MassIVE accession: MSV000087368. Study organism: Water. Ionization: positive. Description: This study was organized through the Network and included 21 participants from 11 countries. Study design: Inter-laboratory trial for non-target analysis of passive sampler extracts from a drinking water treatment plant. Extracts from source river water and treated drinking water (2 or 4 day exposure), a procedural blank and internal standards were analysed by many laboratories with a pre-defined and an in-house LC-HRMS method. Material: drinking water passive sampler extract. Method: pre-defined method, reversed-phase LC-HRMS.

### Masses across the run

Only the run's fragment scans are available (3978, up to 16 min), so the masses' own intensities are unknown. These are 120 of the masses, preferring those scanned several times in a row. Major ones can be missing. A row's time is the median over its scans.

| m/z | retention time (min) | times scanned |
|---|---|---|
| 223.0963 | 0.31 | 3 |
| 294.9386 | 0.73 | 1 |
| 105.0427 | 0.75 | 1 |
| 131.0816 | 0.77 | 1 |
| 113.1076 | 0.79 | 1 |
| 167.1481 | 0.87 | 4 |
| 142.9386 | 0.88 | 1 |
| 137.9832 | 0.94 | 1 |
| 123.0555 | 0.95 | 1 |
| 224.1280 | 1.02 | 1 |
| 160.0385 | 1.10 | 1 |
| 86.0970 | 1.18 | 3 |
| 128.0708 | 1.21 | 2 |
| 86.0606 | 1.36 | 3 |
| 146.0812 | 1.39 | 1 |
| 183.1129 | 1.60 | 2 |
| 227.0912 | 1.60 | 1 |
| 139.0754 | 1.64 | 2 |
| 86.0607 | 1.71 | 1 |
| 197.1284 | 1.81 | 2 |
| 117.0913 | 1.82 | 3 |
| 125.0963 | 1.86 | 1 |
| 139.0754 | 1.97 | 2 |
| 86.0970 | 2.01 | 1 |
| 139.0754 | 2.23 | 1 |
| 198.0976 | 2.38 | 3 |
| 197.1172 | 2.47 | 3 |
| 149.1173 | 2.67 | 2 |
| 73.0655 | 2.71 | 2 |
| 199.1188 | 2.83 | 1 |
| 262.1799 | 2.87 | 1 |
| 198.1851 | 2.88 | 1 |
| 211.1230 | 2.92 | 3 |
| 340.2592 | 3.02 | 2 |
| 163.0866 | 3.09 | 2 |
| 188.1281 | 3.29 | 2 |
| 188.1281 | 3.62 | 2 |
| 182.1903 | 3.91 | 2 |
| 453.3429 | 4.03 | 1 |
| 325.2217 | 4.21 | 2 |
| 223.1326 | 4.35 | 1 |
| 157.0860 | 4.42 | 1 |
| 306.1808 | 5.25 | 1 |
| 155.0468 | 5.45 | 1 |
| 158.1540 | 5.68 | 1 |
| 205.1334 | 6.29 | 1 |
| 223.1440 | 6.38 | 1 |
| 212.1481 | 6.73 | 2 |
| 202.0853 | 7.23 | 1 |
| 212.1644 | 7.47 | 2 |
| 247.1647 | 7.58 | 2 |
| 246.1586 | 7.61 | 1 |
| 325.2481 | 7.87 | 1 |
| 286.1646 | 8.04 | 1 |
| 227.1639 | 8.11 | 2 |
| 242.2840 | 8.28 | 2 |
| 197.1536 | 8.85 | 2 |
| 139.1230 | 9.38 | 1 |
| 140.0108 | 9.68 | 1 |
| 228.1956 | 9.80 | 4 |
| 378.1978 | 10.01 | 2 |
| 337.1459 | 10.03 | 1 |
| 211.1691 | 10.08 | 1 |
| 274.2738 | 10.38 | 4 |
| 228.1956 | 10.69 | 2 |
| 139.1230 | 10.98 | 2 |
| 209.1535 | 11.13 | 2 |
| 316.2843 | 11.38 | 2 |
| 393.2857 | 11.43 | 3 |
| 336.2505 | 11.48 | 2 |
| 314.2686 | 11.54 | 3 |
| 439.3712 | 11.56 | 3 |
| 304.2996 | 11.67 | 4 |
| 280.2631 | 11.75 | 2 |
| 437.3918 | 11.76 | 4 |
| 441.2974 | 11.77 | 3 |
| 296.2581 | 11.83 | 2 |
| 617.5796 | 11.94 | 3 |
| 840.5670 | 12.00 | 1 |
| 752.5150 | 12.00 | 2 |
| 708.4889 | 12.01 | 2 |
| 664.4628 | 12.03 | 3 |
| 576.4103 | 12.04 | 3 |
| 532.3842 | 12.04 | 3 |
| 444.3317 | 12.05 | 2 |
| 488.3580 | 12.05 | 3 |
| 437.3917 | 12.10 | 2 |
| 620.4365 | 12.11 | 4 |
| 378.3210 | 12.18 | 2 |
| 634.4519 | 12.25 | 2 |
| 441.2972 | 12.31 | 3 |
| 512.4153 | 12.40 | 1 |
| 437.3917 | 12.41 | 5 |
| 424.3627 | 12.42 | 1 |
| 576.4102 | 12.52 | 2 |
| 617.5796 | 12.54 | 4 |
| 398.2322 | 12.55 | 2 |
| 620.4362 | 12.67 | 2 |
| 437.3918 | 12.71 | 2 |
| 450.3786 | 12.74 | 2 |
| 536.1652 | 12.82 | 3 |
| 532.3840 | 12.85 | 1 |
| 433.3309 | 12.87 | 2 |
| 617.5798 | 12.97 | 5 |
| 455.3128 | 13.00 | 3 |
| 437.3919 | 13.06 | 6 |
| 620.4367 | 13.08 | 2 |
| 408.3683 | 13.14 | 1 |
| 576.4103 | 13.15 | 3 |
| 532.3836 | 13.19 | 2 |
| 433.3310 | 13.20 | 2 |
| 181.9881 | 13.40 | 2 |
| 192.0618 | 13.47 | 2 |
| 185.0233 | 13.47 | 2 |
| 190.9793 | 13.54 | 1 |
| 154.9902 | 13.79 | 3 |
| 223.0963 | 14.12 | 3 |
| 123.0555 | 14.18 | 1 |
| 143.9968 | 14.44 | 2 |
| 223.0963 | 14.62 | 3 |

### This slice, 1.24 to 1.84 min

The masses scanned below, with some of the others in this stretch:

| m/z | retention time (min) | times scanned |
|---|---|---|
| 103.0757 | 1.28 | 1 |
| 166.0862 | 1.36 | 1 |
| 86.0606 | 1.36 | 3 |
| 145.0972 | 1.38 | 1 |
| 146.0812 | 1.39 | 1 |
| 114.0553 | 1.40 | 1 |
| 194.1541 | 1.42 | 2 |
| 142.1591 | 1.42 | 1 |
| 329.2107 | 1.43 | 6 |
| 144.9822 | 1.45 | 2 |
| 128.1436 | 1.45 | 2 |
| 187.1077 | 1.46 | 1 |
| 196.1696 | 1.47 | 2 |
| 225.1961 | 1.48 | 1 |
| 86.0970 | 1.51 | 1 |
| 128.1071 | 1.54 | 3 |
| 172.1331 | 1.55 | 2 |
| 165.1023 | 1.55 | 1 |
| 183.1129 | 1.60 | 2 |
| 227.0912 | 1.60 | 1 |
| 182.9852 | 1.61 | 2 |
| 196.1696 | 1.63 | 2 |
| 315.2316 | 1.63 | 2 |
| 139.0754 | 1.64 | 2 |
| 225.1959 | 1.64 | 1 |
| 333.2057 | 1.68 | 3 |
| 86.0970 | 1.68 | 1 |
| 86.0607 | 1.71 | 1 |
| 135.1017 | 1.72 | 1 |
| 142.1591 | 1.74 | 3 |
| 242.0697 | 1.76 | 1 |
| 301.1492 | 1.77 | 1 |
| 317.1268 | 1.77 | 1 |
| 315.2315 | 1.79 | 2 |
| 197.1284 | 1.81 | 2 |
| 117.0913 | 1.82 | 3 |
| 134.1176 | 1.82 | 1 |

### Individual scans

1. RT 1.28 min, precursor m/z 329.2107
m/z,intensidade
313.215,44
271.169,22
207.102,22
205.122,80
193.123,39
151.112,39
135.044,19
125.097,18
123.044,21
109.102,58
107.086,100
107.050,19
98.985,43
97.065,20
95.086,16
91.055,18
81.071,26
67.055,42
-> The ion is C21H29O3+.
Peak formulas, by exact mass:
- 67.055: C5H7+
- 81.071: C6H9+
- 91.055: C7H7+
- 95.086: C7H11+
- 97.065: C6H9O+
- 107.050: C7H7O+
- 107.086: C8H11+
- 109.102: C8H13+
- 123.044: C7H7O2+
- 125.097: C8H13O+
- 135.044: C8H7O2+
- 151.112: C10H15O+
- 193.123: C12H17O2+
- 205.122: C13H17O2+
- 207.102: C12H15O3+
- 271.169: C18H23O2+

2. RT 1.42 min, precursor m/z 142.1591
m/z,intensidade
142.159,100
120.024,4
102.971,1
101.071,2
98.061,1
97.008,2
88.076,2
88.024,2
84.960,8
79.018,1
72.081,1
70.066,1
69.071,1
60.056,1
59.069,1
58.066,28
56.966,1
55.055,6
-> The ion is C9H20N+.
Peak formulas, by exact mass:
- 55.055: C4H7+
- 58.066: C3H8N+
- 142.159: C9H20N+ (precursor)

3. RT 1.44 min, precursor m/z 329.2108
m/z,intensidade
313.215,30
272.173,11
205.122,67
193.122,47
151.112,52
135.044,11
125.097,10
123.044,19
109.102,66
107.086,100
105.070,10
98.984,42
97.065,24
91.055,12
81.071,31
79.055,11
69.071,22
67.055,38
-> The ion is C21H29O3+.
Peak formulas, by exact mass:
- 67.055: C5H7+
- 69.071: C5H9+
- 79.055: C6H7+
- 81.071: C6H9+
- 91.055: C7H7+
- 97.065: C6H9O+
- 105.070: C8H9+
- 107.086: C8H11+
- 109.102: C8H13+
- 123.044: C7H7O2+
- 125.097: C8H13O+
- 135.044: C8H7O2+
- 151.112: C10H15O+
- 193.122: C12H17O2+
- 205.122: C13H17O2+

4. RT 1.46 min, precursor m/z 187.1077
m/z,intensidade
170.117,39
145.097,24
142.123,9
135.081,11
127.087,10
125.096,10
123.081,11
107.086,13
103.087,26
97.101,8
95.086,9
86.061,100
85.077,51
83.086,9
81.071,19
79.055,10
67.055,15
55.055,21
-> C8H15N2O3+; most likely C8H14N2O3 as [M+H]+. No structure assigned.
Peak formulas, by exact mass:
- 55.055: C4H7+
- 67.055: C5H7+
- 79.055: C6H7+
- 81.071: C6H9+
- 83.086: C6H11+
- 85.077: C4H9N2+
- 86.061: C4H8NO+
- 95.086: C7H11+
- 97.101: C7H13+
- 103.087: C4H11N2O+
- 127.087: C6H11N2O+
- 145.097: C6H13N2O2+
Structure candidates for C8H14N2O3 [M+H]+, most likely first:
- N-[2-(diacetylamino)ethyl]acetamide, CC(=O)NCCN(C(C)=O)C(C)=O, p=0.29
- something else, p=0.71

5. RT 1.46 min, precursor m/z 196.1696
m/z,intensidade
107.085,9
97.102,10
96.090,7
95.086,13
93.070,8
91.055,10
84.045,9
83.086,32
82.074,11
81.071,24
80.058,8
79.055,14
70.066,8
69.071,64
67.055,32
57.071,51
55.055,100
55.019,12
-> The ion is C12H22NO+.
Peak formulas, by exact mass:
- 55.019: C3H3O+
- 55.055: C4H7+
- 57.071: C4H9+
- 67.055: C5H7+
- 69.071: C5H9+
- 70.066: C4H8N+
- 79.055: C6H7+
- 81.071: C6H9+
- 83.086: C6H11+
- 84.045: C4H6NO+
- 91.055: C7H7+
- 93.070: C7H9+
- 95.086: C7H11+
- 97.102: C7H13+
- 107.085: C8H11+

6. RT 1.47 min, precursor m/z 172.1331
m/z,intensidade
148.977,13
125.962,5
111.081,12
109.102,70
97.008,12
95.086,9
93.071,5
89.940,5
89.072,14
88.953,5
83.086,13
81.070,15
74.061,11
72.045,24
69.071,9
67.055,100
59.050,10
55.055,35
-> The ion is C9H18NO2+.
Peak formulas, by exact mass:
- 55.055: C4H7+
- 59.050: C3H7O+
- 67.055: C5H7+
- 69.071: C5H9+
- 81.070: C6H9+
- 83.086: C6H11+
- 93.071: C7H9+
- 95.086: C7H11+
- 109.102: C8H13+
- 111.081: C7H11O+

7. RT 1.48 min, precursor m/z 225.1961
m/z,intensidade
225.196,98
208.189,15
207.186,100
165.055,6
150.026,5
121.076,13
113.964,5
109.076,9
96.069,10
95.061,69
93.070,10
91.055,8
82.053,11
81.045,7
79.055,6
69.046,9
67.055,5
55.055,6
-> C13H25N2O+; most likely C13H24N2O as [M+H]+. No structure assigned.
Peak formulas, by exact mass:
- 55.055: C4H7+
- 67.055: C5H7+
- 69.046: C3H5N2+
- 79.055: C6H7+
- 81.045: C4H5N2+
- 91.055: C7H7+
- 93.070: C7H9+
- 95.061: C5H7N2+
- 109.076: C6H9N2+
- 121.076: C7H9N2+
- 207.186: C13H23N2+
- 225.196: C13H25N2O+ (precursor)
Structure candidates for C13H24N2O [M+H]+, most likely first:
- 1-(1H-imidazol-2-yl)decan-1-ol, CCCCCCCCCC(O)c1ncc[nH]1, p=0.31
- something else, p=0.69

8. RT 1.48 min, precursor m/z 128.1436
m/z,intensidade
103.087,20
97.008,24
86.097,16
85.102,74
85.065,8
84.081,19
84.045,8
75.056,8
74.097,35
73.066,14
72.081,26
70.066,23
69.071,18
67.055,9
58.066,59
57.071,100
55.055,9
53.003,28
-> C8H18N+; most likely C8H17N as [M+H]+. No structure assigned.
Peak formulas, by exact mass:
- 55.055: C4H7+
- 57.071: C4H9+
- 58.066: C3H8N+
- 67.055: C5H7+
- 69.071: C5H9+
- 70.066: C4H8N+
- 72.081: C4H10N+
- 74.097: C4H12N+
- 84.081: C5H10N+
- 85.102: C6H13+
- 86.097: C5H12N+

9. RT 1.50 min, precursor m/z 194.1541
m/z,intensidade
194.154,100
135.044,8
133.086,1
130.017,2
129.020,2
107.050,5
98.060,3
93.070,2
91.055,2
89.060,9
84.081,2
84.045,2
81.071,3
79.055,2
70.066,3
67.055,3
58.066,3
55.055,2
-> Best ion formula, uncertain: C12H20NO+. The call may need more than this one scan.
Peak formulas, by exact mass:
- 55.055: C4H7+
- 58.066: C3H8N+
- 67.055: C5H7+
- 70.066: C4H8N+
- 79.055: C6H7+
- 81.071: C6H9+
- 84.045: C4H6NO+
- 84.081: C5H10N+
- 91.055: C7H7+
- 93.070: C7H9+
- 98.060: C5H8NO+
- 107.050: C7H7O+
- 194.154: C12H20NO+ (precursor)
Structure candidates for C12H19NO [M+H]+, most likely first:
- 1-azatricyclo[7.3.1.05,13]tridecan-2-one, O=C1CCC2CCCC3CCCN1C32, p=0.12
- something else, p=0.88

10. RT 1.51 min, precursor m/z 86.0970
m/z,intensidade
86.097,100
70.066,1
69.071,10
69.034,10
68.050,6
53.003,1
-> Best ion formula, uncertain: C5H12N+.

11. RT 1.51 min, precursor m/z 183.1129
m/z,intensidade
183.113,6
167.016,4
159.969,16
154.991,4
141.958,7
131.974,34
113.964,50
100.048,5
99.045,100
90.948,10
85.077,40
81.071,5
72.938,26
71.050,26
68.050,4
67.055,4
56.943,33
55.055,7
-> Best ion formula, uncertain: C9H15N2O2+.

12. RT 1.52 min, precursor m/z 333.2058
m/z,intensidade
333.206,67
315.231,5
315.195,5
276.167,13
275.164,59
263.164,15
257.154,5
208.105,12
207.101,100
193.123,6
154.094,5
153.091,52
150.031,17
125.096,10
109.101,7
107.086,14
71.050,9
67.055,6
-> C20H29O4+; most likely C20H28O4 as [M+H]+. No structure assigned.
Peak formulas, by exact mass:
- 67.055: C5H7+
- 71.050: C4H7O+
- 107.086: C8H11+
- 109.101: C8H13+
- 125.096: C8H13O+
- 150.031: C8H6O3+•
- 153.091: C9H13O2+
- 193.123: C12H17O2+
- 207.101: C12H15O3+
- 257.154: C17H21O2+
- 263.164: C16H23O3+
- 275.164: C17H23O3+
- 333.206: C20H29O4+ (precursor)
Structure candidates for C20H28O4 [M+H]+, most likely first:
- Cannabichromanon, CCCCCc1cc(O)c2c(c1)OC(C)(C)C(CCC(C)=O)C2=O, p=0.53
- something else, p=0.47

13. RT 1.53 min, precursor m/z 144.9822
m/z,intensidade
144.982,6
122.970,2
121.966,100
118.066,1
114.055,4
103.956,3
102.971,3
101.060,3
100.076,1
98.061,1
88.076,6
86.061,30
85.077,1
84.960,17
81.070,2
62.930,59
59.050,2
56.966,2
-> Probably not a sample metabolite as such: iron adduct ion, FeC3H7NO2+.

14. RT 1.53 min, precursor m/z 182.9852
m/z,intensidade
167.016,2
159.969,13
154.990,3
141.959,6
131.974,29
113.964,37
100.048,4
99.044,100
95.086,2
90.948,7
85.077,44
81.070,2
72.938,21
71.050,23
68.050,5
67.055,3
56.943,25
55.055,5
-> Probably not a sample metabolite as such: iron adduct ion, FeC5H7N2O2+.

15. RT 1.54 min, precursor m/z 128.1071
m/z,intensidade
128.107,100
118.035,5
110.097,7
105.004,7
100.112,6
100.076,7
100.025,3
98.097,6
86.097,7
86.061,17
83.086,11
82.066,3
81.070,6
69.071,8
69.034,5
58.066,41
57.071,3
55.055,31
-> C7H14NO+; most likely C7H13NO as [M+H]+. No structure assigned.
Peak formulas, by exact mass:
- 55.055: C4H7+
- 57.071: C4H9+
- 58.066: C3H8N+
- 69.034: C4H5O+
- 69.071: C5H9+
- 81.070: C6H9+
- 82.066: C5H8N+
- 83.086: C6H11+
- 86.061: C4H8NO+
- 86.097: C5H12N+
- 98.097: C6H12N+
- 100.076: C5H10NO+
- 100.112: C6H14N+
- 110.097: C7H12N+
- 128.107: C7H14NO+ (precursor)

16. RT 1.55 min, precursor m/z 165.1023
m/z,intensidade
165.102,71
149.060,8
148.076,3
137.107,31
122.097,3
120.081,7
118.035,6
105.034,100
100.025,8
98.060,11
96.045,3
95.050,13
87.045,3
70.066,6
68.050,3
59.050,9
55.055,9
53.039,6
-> The ion is C9H13N2O+.
Peak formulas, by exact mass:
- 53.039: C4H5+
- 55.055: C4H7+
- 59.050: C3H7O+
- 70.066: C4H8N+
- 95.050: C6H7O+
- 98.060: C5H8NO+
- 105.034: C7H5O+
- 120.081: C8H10N+
- 137.107: C8H13N2+
- 165.102: C9H13N2O+ (precursor)

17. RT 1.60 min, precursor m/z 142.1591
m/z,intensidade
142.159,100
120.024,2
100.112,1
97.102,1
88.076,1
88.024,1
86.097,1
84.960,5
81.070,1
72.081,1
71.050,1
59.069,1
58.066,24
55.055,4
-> The ion is C9H20N+.
Peak formulas, by exact mass:
- 55.055: C4H7+
- 58.066: C3H8N+
- 142.159: C9H20N+ (precursor)

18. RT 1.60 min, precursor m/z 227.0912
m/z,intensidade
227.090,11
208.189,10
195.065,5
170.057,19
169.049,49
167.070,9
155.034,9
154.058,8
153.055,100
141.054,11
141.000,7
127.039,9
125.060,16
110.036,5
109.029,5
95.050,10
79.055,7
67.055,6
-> C11H15O5+; most likely C11H14O5 as [M+H]+. No structure assigned.
Peak formulas, by exact mass:
- 67.055: C5H7+
- 79.055: C6H7+
- 95.050: C6H7O+
- 109.029: C6H5O2+
- 125.060: C7H9O2+
- 127.039: C6H7O3+
- 141.054: C7H9O3+
- 153.055: C8H9O3+
- 155.034: C7H7O4+
- 167.070: C9H11O3+
- 169.049: C8H9O4+
- 170.057: C8H10O4+•
- 195.065: C10H11O4+
- 227.090: C11H15O5+ (precursor)
Structure candidates for C11H14O5 [M+H]+, most likely first:
- 2,6-dimethoxy-1-acetonylquinol, COC1=CC(=O)C=C(OC)C1(O)CC(C)=O, p=0.43
- something else, p=0.57

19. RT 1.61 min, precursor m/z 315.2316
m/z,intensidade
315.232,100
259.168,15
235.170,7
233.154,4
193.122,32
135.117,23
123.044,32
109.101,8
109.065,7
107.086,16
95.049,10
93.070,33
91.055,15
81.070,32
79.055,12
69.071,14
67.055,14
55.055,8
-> C21H31O2+; most likely C21H30O2 as [M+H]+. No structure assigned.
Peak formulas, by exact mass:
- 55.055: C4H7+
- 67.055: C5H7+
- 69.071: C5H9+
- 79.055: C6H7+
- 81.070: C6H9+
- 91.055: C7H7+
- 93.070: C7H9+
- 95.049: C6H7O+
- 107.086: C8H11+
- 109.065: C7H9O+
- 109.101: C8H13+
- 123.044: C7H7O2+
- 135.117: C10H15+
- 193.122: C12H17O2+
- 233.154: C15H21O2+
- 235.170: C15H23O2+
- 315.232: C21H31O2+ (precursor)
Structure candidates for C21H30O2 [M+H]+, most likely first:
- delta9-Tetrahydrocannabinol, CCCCCc1cc(O)c2c(c1)OC(C)(C)C1CCC(C)=CC21, p=0.16
- Cannabidiol, C=C(C)C1CCC(C)=CC1c1c(O)cc(CCCCC)cc1O, p=0.14
- C=C(C)C1CC(C)C=CC1c1c(O)cc(CCCCC)cc1O, p=0.04
- C=C(C)C1CCC=C(C)C1c1c(O)cc(CCCCC)cc1O, p=0.04
- something else, p=0.62

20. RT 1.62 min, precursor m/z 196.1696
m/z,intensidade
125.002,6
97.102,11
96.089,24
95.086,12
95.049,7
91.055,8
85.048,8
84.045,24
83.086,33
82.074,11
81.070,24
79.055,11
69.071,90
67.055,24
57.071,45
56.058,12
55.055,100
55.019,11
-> The ion is C12H22NO+.
Peak formulas, by exact mass:
- 55.019: C3H3O+
- 55.055: C4H7+
- 57.071: C4H9+
- 67.055: C5H7+
- 69.071: C5H9+
- 79.055: C6H7+
- 81.070: C6H9+
- 83.086: C6H11+
- 84.045: C4H6NO+
- 91.055: C7H7+
- 95.049: C6H7O+
- 95.086: C7H11+
- 97.102: C7H13+

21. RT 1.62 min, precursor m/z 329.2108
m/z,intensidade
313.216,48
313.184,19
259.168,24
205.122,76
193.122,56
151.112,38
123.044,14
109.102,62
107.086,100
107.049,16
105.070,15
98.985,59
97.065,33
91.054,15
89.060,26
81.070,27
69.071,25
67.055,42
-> The ion is C21H29O3+.
Peak formulas, by exact mass:
- 67.055: C5H7+
- 69.071: C5H9+
- 81.070: C6H9+
- 91.054: C7H7+
- 97.065: C6H9O+
- 105.070: C8H9+
- 107.049: C7H7O+
- 107.086: C8H11+
- 109.102: C8H13+
- 123.044: C7H7O2+
- 151.112: C10H15O+
- 193.122: C12H17O2+
- 205.122: C13H17O2+

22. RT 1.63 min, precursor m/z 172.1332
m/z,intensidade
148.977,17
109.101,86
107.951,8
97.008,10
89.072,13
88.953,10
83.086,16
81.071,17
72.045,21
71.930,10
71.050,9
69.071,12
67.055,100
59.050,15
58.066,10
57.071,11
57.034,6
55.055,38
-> The ion is C9H18NO2+.
Peak formulas, by exact mass:
- 55.055: C4H7+
- 57.034: C3H5O+
- 57.071: C4H9+
- 59.050: C3H7O+
- 67.055: C5H7+
- 69.071: C5H9+
- 71.050: C4H7O+
- 81.071: C6H9+
- 83.086: C6H11+
- 109.101: C8H13+

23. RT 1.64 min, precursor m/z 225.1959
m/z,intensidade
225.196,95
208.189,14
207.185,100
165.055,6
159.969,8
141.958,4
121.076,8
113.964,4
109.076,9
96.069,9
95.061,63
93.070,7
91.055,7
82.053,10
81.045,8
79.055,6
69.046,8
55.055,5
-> C13H25N2O+; most likely C13H24N2O as [M+H]+. No structure assigned.
Peak formulas, by exact mass:
- 55.055: C4H7+
- 69.046: C3H5N2+
- 79.055: C6H7+
- 81.045: C4H5N2+
- 91.055: C7H7+
- 93.070: C7H9+
- 95.061: C5H7N2+
- 109.076: C6H9N2+
- 121.076: C7H9N2+
- 207.185: C13H23N2+
- 225.196: C13H25N2O+ (precursor)
Structure candidates for C13H24N2O [M+H]+, most likely first:
- 1-(1H-imidazol-2-yl)decan-1-ol, CCCCCCCCCC(O)c1ncc[nH]1, p=0.31
- something else, p=0.69

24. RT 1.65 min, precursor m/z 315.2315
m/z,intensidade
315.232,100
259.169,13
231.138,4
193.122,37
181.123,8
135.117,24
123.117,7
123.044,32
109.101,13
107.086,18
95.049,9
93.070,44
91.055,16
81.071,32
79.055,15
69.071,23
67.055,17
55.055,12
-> C21H31O2+; most likely C21H30O2 as [M+H]+. No structure assigned.
Peak formulas, by exact mass:
- 55.055: C4H7+
- 67.055: C5H7+
- 69.071: C5H9+
- 79.055: C6H7+
- 81.071: C6H9+
- 91.055: C7H7+
- 93.070: C7H9+
- 95.049: C6H7O+
- 107.086: C8H11+
- 109.101: C8H13+
- 123.044: C7H7O2+
- 123.117: C9H15+
- 135.117: C10H15+
- 181.123: C11H17O2+
- 193.122: C12H17O2+
- 231.138: C15H19O2+
- 259.169: C17H23O2+
- 315.232: C21H31O2+ (precursor)
Structure candidates for C21H30O2 [M+H]+, most likely first:
- delta9-Tetrahydrocannabinol, CCCCCc1cc(O)c2c(c1)OC(C)(C)C1CCC(C)=CC21, p=0.16
- Cannabidiol, C=C(C)C1CCC(C)=CC1c1c(O)cc(CCCCC)cc1O, p=0.14
- C=C(C)C1CC(C)C=CC1c1c(O)cc(CCCCC)cc1O, p=0.04
- C=C(C)C1CCC=C(C)C1c1c(O)cc(CCCCC)cc1O, p=0.04
- something else, p=0.62

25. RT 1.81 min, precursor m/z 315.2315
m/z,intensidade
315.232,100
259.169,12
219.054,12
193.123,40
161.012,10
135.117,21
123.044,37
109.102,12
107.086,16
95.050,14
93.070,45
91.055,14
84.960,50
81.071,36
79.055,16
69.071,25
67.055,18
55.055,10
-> C21H31O2+; most likely C21H30O2 as [M+H]+. No structure assigned.
Peak formulas, by exact mass:
- 55.055: C4H7+
- 67.055: C5H7+
- 69.071: C5H9+
- 79.055: C6H7+
- 81.071: C6H9+
- 91.055: C7H7+
- 93.070: C7H9+
- 95.050: C6H7O+
- 107.086: C8H11+
- 109.102: C8H13+
- 123.044: C7H7O2+
- 135.117: C10H15+
- 193.123: C12H17O2+
- 259.169: C17H23O2+
- 315.232: C21H31O2+ (precursor)
Structure candidates for C21H30O2 [M+H]+, most likely first:
- delta9-Tetrahydrocannabinol, CCCCCc1cc(O)c2c(c1)OC(C)(C)C1CCC(C)=CC21, p=0.16
- Cannabidiol, C=C(C)C1CCC(C)=CC1c1c(O)cc(CCCCC)cc1O, p=0.14
- C=C(C)C1CC(C)C=CC1c1c(O)cc(CCCCC)cc1O, p=0.04
- C=C(C)C1CCC=C(C)C1c1c(O)cc(CCCCC)cc1O, p=0.04
- something else, p=0.62

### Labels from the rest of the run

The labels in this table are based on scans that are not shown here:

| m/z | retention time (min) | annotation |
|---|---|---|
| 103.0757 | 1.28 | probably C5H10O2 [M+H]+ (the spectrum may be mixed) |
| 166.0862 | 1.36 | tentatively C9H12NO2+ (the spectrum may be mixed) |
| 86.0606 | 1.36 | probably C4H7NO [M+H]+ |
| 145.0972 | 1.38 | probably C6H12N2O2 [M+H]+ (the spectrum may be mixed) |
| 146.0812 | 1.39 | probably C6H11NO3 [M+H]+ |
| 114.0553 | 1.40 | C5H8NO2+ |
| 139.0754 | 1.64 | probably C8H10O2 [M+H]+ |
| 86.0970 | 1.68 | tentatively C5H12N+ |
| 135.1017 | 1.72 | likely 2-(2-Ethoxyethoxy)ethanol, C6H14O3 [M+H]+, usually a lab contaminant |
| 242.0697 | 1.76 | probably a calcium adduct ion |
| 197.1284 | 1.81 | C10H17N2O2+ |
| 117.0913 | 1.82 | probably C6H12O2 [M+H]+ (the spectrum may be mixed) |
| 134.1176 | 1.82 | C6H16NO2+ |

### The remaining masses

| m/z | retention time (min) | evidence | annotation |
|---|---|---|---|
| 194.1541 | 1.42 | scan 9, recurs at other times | tentatively C12H20NO+ (perhaps background, or a peak's tail) |
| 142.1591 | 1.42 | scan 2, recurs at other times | C9H20N+ (perhaps background, or a peak's tail) |
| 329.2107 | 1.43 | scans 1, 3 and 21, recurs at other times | C21H29O3+ (perhaps background, or a peak's tail) |
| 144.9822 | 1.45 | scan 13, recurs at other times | probably an iron adduct ion (perhaps background, or a peak's tail) |
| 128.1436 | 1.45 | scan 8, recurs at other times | probably C8H17N [M+H]+ (perhaps background, or a peak's tail) |
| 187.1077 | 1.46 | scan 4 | probably C8H14N2O3 [M+H]+ |
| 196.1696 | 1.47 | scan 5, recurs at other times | C12H22NO+ (perhaps background, or a peak's tail) |
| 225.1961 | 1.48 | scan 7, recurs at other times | probably C13H24N2O [M+H]+ (perhaps background, or a peak's tail) |
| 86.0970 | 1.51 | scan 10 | tentatively C5H12N+ |
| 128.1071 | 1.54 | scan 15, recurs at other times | probably C7H13NO [M+H]+ (perhaps background, or a peak's tail) |
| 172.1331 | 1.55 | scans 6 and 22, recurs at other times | C9H18NO2+ (perhaps background, or a peak's tail) |
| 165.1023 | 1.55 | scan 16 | C9H13N2O+ |
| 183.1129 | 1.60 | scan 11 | tentatively C9H15N2O2+ |
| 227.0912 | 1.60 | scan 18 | probably C11H14O5 [M+H]+ |
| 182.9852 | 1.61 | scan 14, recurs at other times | probably an iron adduct ion (perhaps background, or a peak's tail) |
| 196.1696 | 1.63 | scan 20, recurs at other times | C12H22NO+ (perhaps background, or a peak's tail) |
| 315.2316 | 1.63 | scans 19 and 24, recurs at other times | probably C21H30O2 [M+H]+ (perhaps background, or a peak's tail) |
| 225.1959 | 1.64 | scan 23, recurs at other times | probably C13H24N2O [M+H]+ (perhaps background, or a peak's tail) |
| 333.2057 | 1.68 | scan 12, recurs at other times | probably C20H28O4 [M+H]+ (perhaps background, or a peak's tail) |
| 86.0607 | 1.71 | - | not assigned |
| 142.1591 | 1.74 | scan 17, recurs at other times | C9H20N+ (perhaps background, or a peak's tail) |
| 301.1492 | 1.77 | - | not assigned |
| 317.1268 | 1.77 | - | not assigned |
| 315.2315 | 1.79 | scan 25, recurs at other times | probably C21H30O2 [M+H]+ (perhaps background, or a peak's tail) |